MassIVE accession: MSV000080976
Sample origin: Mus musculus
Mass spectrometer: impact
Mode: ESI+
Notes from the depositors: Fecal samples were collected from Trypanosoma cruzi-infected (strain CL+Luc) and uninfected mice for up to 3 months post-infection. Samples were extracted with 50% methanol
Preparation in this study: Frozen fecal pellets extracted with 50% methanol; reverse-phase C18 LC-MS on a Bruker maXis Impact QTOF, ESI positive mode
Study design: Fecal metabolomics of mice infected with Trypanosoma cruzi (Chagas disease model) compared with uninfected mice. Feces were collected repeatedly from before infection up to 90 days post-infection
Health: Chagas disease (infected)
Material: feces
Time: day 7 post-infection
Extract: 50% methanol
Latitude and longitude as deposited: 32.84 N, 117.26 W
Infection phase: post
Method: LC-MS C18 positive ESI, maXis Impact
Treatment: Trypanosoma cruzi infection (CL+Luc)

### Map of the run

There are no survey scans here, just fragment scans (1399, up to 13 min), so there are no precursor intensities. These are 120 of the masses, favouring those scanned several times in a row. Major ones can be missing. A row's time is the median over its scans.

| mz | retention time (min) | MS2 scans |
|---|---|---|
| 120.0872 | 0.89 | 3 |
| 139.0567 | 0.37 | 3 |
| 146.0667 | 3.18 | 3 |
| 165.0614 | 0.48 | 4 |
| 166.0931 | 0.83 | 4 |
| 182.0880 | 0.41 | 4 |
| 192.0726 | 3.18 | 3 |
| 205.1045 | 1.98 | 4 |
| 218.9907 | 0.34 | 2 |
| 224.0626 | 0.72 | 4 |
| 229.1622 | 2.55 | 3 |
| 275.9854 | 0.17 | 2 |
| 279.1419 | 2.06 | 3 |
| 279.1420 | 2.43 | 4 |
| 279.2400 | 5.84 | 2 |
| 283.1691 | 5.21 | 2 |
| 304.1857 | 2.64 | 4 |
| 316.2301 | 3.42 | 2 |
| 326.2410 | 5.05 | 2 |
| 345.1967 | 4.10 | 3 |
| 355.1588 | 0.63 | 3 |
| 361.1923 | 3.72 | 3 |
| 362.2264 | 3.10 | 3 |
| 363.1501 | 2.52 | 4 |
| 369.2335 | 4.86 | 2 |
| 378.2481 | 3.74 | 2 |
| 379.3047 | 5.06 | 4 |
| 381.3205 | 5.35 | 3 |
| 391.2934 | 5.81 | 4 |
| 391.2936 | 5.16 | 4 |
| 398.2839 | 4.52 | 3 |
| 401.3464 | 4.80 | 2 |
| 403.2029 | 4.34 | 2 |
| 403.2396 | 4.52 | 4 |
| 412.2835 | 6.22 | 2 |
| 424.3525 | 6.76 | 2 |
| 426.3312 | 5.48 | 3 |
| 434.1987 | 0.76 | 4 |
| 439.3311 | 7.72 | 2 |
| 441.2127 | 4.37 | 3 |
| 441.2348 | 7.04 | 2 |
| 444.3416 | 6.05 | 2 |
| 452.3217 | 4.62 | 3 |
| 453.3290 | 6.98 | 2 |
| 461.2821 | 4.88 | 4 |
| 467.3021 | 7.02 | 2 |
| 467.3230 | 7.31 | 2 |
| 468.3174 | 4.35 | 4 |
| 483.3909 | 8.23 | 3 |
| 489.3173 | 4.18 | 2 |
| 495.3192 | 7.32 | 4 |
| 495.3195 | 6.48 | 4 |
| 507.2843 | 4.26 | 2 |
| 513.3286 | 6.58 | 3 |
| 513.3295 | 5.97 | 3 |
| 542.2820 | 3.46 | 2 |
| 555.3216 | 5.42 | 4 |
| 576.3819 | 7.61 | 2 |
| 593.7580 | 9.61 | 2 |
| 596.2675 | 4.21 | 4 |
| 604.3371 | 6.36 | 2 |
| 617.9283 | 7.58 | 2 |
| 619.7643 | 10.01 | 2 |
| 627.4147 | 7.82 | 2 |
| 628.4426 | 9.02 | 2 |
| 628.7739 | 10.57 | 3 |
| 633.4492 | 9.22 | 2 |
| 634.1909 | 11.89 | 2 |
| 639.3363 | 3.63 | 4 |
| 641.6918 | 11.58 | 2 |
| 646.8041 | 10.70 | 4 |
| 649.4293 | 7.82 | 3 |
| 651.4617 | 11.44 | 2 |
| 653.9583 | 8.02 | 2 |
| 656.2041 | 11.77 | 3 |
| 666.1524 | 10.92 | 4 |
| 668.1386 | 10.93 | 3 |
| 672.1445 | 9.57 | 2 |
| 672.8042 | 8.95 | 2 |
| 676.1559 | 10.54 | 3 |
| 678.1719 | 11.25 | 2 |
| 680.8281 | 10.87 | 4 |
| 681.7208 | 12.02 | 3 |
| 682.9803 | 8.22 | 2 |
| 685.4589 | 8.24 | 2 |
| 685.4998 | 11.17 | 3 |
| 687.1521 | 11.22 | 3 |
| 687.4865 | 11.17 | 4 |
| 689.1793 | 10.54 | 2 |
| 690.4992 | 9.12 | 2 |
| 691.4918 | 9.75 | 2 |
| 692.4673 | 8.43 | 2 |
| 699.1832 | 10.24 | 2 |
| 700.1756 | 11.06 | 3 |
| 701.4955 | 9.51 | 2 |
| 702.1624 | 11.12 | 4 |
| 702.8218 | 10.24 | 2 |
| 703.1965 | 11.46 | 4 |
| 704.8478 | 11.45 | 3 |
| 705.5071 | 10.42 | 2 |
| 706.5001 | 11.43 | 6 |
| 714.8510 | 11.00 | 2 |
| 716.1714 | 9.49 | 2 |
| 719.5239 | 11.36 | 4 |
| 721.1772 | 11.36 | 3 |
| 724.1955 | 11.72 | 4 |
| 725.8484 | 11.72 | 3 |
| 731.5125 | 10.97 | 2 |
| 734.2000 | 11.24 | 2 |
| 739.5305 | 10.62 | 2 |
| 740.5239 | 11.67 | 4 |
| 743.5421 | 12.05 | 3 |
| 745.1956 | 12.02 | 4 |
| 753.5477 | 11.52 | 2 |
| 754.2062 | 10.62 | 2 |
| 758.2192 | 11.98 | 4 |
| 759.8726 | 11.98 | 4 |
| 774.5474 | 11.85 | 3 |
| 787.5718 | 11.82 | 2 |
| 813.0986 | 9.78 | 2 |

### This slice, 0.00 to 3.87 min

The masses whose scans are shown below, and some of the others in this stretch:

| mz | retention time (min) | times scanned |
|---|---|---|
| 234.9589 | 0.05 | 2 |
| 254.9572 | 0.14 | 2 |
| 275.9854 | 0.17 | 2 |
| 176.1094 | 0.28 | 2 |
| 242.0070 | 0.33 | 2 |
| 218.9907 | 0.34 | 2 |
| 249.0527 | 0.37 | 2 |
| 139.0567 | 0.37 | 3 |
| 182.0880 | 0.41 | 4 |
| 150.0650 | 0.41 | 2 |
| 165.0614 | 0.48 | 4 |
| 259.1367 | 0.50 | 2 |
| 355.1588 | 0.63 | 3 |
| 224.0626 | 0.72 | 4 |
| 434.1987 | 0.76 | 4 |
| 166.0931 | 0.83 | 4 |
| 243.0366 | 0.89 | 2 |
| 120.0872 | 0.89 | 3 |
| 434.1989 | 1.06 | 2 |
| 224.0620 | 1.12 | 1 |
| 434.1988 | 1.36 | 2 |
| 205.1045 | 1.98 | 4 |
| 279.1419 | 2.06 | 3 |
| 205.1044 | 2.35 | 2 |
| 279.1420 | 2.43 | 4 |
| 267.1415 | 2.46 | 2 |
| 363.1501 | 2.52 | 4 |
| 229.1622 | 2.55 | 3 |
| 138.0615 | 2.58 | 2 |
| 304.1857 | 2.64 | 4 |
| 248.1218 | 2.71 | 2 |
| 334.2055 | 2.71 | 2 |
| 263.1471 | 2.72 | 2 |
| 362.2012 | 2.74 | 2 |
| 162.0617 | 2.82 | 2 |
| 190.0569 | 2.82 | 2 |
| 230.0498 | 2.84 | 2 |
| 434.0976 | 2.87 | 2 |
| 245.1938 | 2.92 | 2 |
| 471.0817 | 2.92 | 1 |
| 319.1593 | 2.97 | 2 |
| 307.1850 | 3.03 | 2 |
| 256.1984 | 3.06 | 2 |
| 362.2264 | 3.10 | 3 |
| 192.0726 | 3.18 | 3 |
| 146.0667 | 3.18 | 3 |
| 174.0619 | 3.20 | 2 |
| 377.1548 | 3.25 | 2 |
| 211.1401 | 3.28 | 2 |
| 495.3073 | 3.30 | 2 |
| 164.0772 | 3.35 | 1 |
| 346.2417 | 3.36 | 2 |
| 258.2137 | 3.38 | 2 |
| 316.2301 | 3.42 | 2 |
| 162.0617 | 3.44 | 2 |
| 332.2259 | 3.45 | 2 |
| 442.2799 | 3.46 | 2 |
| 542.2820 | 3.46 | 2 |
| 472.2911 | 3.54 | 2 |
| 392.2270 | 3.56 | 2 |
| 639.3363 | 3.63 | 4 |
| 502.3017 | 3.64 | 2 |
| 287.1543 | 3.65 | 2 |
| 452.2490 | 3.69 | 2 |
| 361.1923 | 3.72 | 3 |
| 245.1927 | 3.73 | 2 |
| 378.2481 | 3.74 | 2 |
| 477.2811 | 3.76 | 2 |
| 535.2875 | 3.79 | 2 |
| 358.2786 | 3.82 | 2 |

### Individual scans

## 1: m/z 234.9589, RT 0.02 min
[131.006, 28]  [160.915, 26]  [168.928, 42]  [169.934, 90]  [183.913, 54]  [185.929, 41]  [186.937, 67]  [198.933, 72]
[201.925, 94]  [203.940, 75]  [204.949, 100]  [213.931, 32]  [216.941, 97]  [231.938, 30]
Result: Reads as inorganic or metal-containing ion.

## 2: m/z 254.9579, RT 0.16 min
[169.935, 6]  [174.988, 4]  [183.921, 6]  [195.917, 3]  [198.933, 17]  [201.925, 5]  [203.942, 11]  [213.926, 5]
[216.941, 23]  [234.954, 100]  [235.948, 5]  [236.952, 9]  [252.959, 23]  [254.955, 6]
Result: Reads as inorganic or metal-containing ion.

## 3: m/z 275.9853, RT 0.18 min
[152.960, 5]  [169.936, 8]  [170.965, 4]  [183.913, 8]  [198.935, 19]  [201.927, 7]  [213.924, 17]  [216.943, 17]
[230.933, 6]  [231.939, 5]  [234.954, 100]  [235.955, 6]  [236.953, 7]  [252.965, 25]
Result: Reads as inorganic or metal-containing ion.

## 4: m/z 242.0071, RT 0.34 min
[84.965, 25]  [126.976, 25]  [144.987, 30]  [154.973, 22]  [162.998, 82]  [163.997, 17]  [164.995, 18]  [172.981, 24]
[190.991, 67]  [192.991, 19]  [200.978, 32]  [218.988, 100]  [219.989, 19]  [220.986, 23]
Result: Reads as inorganic or metal-containing ion.

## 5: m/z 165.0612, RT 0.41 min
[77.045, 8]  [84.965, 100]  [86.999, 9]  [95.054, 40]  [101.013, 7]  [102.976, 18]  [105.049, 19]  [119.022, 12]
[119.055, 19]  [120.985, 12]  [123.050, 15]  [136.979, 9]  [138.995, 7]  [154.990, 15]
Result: Precursor loses C2H2O to 123.050, CH2O2 to 119.055.

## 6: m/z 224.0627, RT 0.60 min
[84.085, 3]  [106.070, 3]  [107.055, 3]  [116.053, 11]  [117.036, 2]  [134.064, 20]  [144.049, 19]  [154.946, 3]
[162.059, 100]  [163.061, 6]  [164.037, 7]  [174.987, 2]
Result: Not annotated.

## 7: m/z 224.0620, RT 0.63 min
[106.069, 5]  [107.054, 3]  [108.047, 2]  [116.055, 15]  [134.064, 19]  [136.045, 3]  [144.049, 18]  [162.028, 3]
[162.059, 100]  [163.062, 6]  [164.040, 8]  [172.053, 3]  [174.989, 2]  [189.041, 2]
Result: Tentative composition C7H14NO5S+. This ion alone may not settle the call.
Annotated peaks:
164.040: C5H10NO3S+
162.059: C6H12NO2S+
144.049: C6H10NOS+
134.064: C5H12NOS+
116.055: C5H10NS+
106.069: C4H12NS+

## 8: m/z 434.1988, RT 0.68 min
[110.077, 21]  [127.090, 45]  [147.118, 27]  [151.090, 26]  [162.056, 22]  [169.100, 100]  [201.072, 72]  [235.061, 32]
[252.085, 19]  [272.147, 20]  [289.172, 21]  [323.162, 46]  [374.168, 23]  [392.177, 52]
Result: Precursor loses C6H10O5 to 272.147.

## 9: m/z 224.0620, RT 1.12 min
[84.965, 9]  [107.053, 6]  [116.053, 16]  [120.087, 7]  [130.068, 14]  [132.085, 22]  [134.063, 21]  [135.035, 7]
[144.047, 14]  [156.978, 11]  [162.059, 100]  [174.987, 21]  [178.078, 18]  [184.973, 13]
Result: No confident match or formula.

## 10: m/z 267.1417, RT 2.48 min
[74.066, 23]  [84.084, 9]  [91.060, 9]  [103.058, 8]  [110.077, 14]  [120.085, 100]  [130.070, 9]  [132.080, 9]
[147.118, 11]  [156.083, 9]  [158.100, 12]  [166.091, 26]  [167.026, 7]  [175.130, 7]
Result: Tentative composition C18H19O2+. The call may need more than this one scan. Some main peaks are unassigned, so the spectrum may be mixed.

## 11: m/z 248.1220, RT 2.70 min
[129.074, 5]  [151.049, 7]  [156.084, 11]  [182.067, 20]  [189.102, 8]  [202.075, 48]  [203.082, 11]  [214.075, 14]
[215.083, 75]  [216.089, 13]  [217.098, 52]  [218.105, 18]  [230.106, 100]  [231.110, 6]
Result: Reads as metal adduct ion.

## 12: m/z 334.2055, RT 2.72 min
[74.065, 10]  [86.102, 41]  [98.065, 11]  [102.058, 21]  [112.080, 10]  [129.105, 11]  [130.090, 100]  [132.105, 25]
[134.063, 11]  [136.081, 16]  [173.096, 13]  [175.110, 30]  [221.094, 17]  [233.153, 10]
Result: Unassigned.

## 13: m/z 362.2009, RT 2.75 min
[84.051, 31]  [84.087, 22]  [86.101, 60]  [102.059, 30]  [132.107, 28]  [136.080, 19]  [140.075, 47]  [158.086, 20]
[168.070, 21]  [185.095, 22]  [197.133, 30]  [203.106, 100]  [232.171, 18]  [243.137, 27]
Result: No annotation.

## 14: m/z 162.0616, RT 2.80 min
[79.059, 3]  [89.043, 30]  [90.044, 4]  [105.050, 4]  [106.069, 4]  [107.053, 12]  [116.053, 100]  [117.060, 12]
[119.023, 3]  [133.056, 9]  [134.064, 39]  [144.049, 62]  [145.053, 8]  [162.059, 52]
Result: Likely formula C6H11NO2S ([M+H]+, ion C6H12NO2S+).
Annotated peaks:
162.059: C6H12NO2S+ precursor
144.049: C6H10NOS+
134.064: C5H12NOS+
116.053: C5H10NS+
107.053: C4H11OS+
89.043: C4H9S+

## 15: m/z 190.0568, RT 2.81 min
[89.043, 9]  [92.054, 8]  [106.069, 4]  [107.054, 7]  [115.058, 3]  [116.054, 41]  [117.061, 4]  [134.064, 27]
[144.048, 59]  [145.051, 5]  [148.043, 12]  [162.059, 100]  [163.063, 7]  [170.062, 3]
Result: Probably not a sample metabolite as such: aluminium adduct ion, AlC10H11O2+.

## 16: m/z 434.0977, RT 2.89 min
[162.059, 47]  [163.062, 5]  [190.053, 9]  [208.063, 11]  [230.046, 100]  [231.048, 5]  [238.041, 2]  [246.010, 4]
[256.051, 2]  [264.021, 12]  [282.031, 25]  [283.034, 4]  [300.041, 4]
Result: Candidate ion formulas, none certain: C15H21N3O10P+ 0.33.

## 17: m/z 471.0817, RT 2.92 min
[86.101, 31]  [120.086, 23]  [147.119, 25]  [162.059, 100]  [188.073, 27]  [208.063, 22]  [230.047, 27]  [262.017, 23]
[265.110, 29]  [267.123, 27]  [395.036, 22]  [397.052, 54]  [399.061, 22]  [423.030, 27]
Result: Unassigned.

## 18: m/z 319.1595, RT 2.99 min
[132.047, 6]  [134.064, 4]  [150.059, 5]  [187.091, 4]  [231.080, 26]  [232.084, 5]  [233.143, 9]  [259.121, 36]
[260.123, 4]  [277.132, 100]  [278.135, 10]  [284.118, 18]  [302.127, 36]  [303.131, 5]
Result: Reads as metal adduct ion.

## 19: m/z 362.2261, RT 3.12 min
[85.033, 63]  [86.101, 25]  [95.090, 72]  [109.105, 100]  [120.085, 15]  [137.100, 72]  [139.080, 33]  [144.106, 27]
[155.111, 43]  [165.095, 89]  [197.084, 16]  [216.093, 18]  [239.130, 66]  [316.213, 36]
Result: Unknown.

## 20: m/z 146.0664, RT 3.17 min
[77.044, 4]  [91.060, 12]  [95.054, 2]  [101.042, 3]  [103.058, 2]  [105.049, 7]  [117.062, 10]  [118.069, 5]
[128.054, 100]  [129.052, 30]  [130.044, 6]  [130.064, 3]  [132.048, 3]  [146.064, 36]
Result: Likely formula C6H11NOS ([M+H]+, ion C6H12NOS+).
Annotated peaks:
146.064: C6H12NOS+ precursor
128.054: C6H10NS+
118.069: C5H12NS+
91.060: C4H11S+

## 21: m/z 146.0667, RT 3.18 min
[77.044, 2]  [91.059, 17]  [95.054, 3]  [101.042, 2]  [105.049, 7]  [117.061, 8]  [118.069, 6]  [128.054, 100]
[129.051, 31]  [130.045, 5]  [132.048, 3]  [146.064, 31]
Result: Likely formula C6H11NOS ([M+H]+, ion C6H12NOS+).
Annotated peaks:
146.064: C6H12NOS+ precursor
128.054: C6H10NS+
118.069: C5H12NS+
91.059: C4H11S+

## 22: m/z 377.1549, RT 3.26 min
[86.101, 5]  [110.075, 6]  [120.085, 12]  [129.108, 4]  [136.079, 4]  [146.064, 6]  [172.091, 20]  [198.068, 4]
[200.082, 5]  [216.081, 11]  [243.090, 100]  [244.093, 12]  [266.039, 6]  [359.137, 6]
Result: Candidate ion formulas, none certain: C19H25N2O4S+ 0.36.

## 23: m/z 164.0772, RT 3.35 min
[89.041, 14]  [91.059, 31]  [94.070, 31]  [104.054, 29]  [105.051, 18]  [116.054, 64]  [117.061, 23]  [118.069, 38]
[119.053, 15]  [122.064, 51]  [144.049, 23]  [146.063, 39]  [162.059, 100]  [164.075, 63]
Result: Ion formula C6H14NO2S+; adduct and structure open.
Annotated peaks:
164.075: C6H14NO2S+ precursor
122.064: C4H12NOS+
119.053: C5H11OS+
118.069: C5H12NS+
116.054: C5H10NS+
104.054: C4H10NS+
91.059: C4H11S+
89.041: C4H9S+

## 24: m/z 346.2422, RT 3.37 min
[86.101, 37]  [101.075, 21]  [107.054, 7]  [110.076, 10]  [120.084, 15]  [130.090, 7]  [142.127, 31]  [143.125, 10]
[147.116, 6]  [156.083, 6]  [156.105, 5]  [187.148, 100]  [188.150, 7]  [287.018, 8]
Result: Tentative composition C21H32NO3+. This scan alone may not settle the call. Some main peaks are unassigned, so the spectrum may be mixed.

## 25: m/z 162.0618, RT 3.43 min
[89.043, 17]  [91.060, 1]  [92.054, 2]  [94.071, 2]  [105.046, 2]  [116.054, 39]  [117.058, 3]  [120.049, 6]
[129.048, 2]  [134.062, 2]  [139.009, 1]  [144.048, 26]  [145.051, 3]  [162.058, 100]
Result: Likely formula C6H11NO2S ([M+H]+, ion C6H12NO2S+).
Annotated peaks:
162.058: C6H12NO2S+ precursor
144.048: C6H10NOS+
120.049: C4H10NOS+
116.054: C5H10NS+
92.054: C3H10NS+
89.043: C4H9S+

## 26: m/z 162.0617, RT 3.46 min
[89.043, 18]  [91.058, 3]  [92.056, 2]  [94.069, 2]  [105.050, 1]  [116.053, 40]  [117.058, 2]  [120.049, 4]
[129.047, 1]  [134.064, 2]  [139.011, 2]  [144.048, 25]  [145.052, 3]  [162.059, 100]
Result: Likely formula C6H11NO2S ([M+H]+, ion C6H12NO2S+).
Annotated peaks:
162.059: C6H12NO2S+ precursor
144.048: C6H10NOS+
134.064: C5H12NOS+
120.049: C4H10NOS+
116.053: C5H10NS+
91.058: C4H11S+
89.043: C4H9S+

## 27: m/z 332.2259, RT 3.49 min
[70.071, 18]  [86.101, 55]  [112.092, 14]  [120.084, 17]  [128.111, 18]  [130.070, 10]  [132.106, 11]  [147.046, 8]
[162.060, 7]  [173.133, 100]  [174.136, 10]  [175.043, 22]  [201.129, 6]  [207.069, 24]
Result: Tentative composition C20H30NO3+. The call may need more than this one scan. Some main peaks are unassigned, so the spectrum may be mixed.

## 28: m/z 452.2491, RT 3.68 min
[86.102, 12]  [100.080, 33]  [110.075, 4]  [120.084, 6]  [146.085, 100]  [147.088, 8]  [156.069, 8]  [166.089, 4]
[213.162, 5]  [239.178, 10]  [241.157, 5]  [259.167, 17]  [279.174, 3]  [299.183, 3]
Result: Tentative composition C20H38NO10+. The call may need more than this one scan. Some main peaks are unassigned, so the spectrum may be mixed.

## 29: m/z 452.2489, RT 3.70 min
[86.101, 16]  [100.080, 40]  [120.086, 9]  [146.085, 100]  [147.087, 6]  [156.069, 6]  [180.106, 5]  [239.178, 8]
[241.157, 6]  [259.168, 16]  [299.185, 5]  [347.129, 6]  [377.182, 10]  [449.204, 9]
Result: Tentative composition C20H38NO10+. The call may need more than this one scan. Some main peaks are unassigned, so the spectrum may be mixed.

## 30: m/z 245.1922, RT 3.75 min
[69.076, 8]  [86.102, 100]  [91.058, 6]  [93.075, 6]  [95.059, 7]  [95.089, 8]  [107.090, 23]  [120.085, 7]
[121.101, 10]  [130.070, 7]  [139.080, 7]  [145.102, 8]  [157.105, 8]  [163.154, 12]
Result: Tentative composition C17H25O+. May be an in-source fragment. Some main peaks are unassigned, so the spectrum may be mixed.

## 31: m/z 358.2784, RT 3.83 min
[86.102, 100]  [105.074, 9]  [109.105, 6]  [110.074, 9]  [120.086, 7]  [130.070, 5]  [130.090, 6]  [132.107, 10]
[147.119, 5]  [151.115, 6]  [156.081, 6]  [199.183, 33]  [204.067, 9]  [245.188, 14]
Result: Tentative composition C20H40NO2S+. The call may need more than this one scan. Some main peaks are unassigned, so the spectrum may be mixed.

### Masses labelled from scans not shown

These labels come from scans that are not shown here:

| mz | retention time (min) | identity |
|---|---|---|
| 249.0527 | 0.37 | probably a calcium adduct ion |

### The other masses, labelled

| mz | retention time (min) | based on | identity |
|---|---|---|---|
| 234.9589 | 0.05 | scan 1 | probably an inorganic or metal-containing ion |
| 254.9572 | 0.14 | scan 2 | probably an inorganic or metal-containing ion |
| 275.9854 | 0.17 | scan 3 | probably an inorganic or metal-containing ion |
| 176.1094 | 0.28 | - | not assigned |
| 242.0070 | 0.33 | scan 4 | probably an inorganic or metal-containing ion |
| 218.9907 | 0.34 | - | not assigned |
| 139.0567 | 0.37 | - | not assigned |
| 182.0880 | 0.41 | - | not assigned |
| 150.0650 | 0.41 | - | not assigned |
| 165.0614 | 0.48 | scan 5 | not assigned |
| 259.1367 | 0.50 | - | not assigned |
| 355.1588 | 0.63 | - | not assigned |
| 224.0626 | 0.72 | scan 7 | tentatively C7H14NO5S+ |
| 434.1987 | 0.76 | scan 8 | not assigned |
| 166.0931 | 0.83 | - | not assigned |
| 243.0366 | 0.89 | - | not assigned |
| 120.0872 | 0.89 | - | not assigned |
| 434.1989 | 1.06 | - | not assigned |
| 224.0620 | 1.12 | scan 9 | not assigned |
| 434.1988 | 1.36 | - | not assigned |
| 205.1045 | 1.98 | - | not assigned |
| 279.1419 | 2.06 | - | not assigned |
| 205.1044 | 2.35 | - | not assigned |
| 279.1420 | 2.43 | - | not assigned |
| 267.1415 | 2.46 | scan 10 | tentatively C18H19O2+ (the spectrum may be mixed) |
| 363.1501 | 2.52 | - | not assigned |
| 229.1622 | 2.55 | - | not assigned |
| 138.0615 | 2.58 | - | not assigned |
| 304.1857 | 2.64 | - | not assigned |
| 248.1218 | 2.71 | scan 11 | probably a metal adduct ion |
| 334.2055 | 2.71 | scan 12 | not assigned |
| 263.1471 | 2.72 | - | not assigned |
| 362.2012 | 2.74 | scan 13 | not assigned |
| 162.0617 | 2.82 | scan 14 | probably C6H11NO2S [M+H]+ |
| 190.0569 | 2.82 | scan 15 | probably an aluminium adduct ion |
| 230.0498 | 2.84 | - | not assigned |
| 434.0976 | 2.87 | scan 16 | not assigned |
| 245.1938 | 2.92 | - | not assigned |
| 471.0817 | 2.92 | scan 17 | not assigned |
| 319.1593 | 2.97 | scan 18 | probably a metal adduct ion |
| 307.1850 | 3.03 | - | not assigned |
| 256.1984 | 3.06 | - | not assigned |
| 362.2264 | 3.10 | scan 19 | not assigned |
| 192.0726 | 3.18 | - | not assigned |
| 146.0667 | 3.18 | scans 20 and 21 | probably C6H11NOS [M+H]+ |
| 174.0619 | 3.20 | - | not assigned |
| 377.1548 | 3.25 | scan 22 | not assigned |
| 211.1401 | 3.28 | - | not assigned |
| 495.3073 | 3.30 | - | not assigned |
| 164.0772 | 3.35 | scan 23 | C6H14NO2S+ |
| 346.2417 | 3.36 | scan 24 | tentatively C21H32NO3+ (the spectrum may be mixed) |
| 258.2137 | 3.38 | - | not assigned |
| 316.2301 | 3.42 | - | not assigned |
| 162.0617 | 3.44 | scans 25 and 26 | probably C6H11NO2S [M+H]+ |
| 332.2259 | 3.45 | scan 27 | tentatively C20H30NO3+ (the spectrum may be mixed) |
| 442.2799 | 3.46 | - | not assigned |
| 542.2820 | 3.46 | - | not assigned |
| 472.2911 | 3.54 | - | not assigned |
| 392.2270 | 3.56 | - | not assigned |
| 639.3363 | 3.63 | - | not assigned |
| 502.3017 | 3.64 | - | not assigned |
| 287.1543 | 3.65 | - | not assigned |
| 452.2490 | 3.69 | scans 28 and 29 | tentatively C20H38NO10+ (the spectrum may be mixed) |
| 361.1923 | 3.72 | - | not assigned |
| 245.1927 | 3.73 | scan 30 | tentatively C17H25O+ (the spectrum may be mixed) |
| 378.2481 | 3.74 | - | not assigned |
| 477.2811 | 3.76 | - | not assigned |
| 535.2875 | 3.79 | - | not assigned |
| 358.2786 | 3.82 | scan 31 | tentatively C20H40NO2S+ (the spectrum may be mixed) |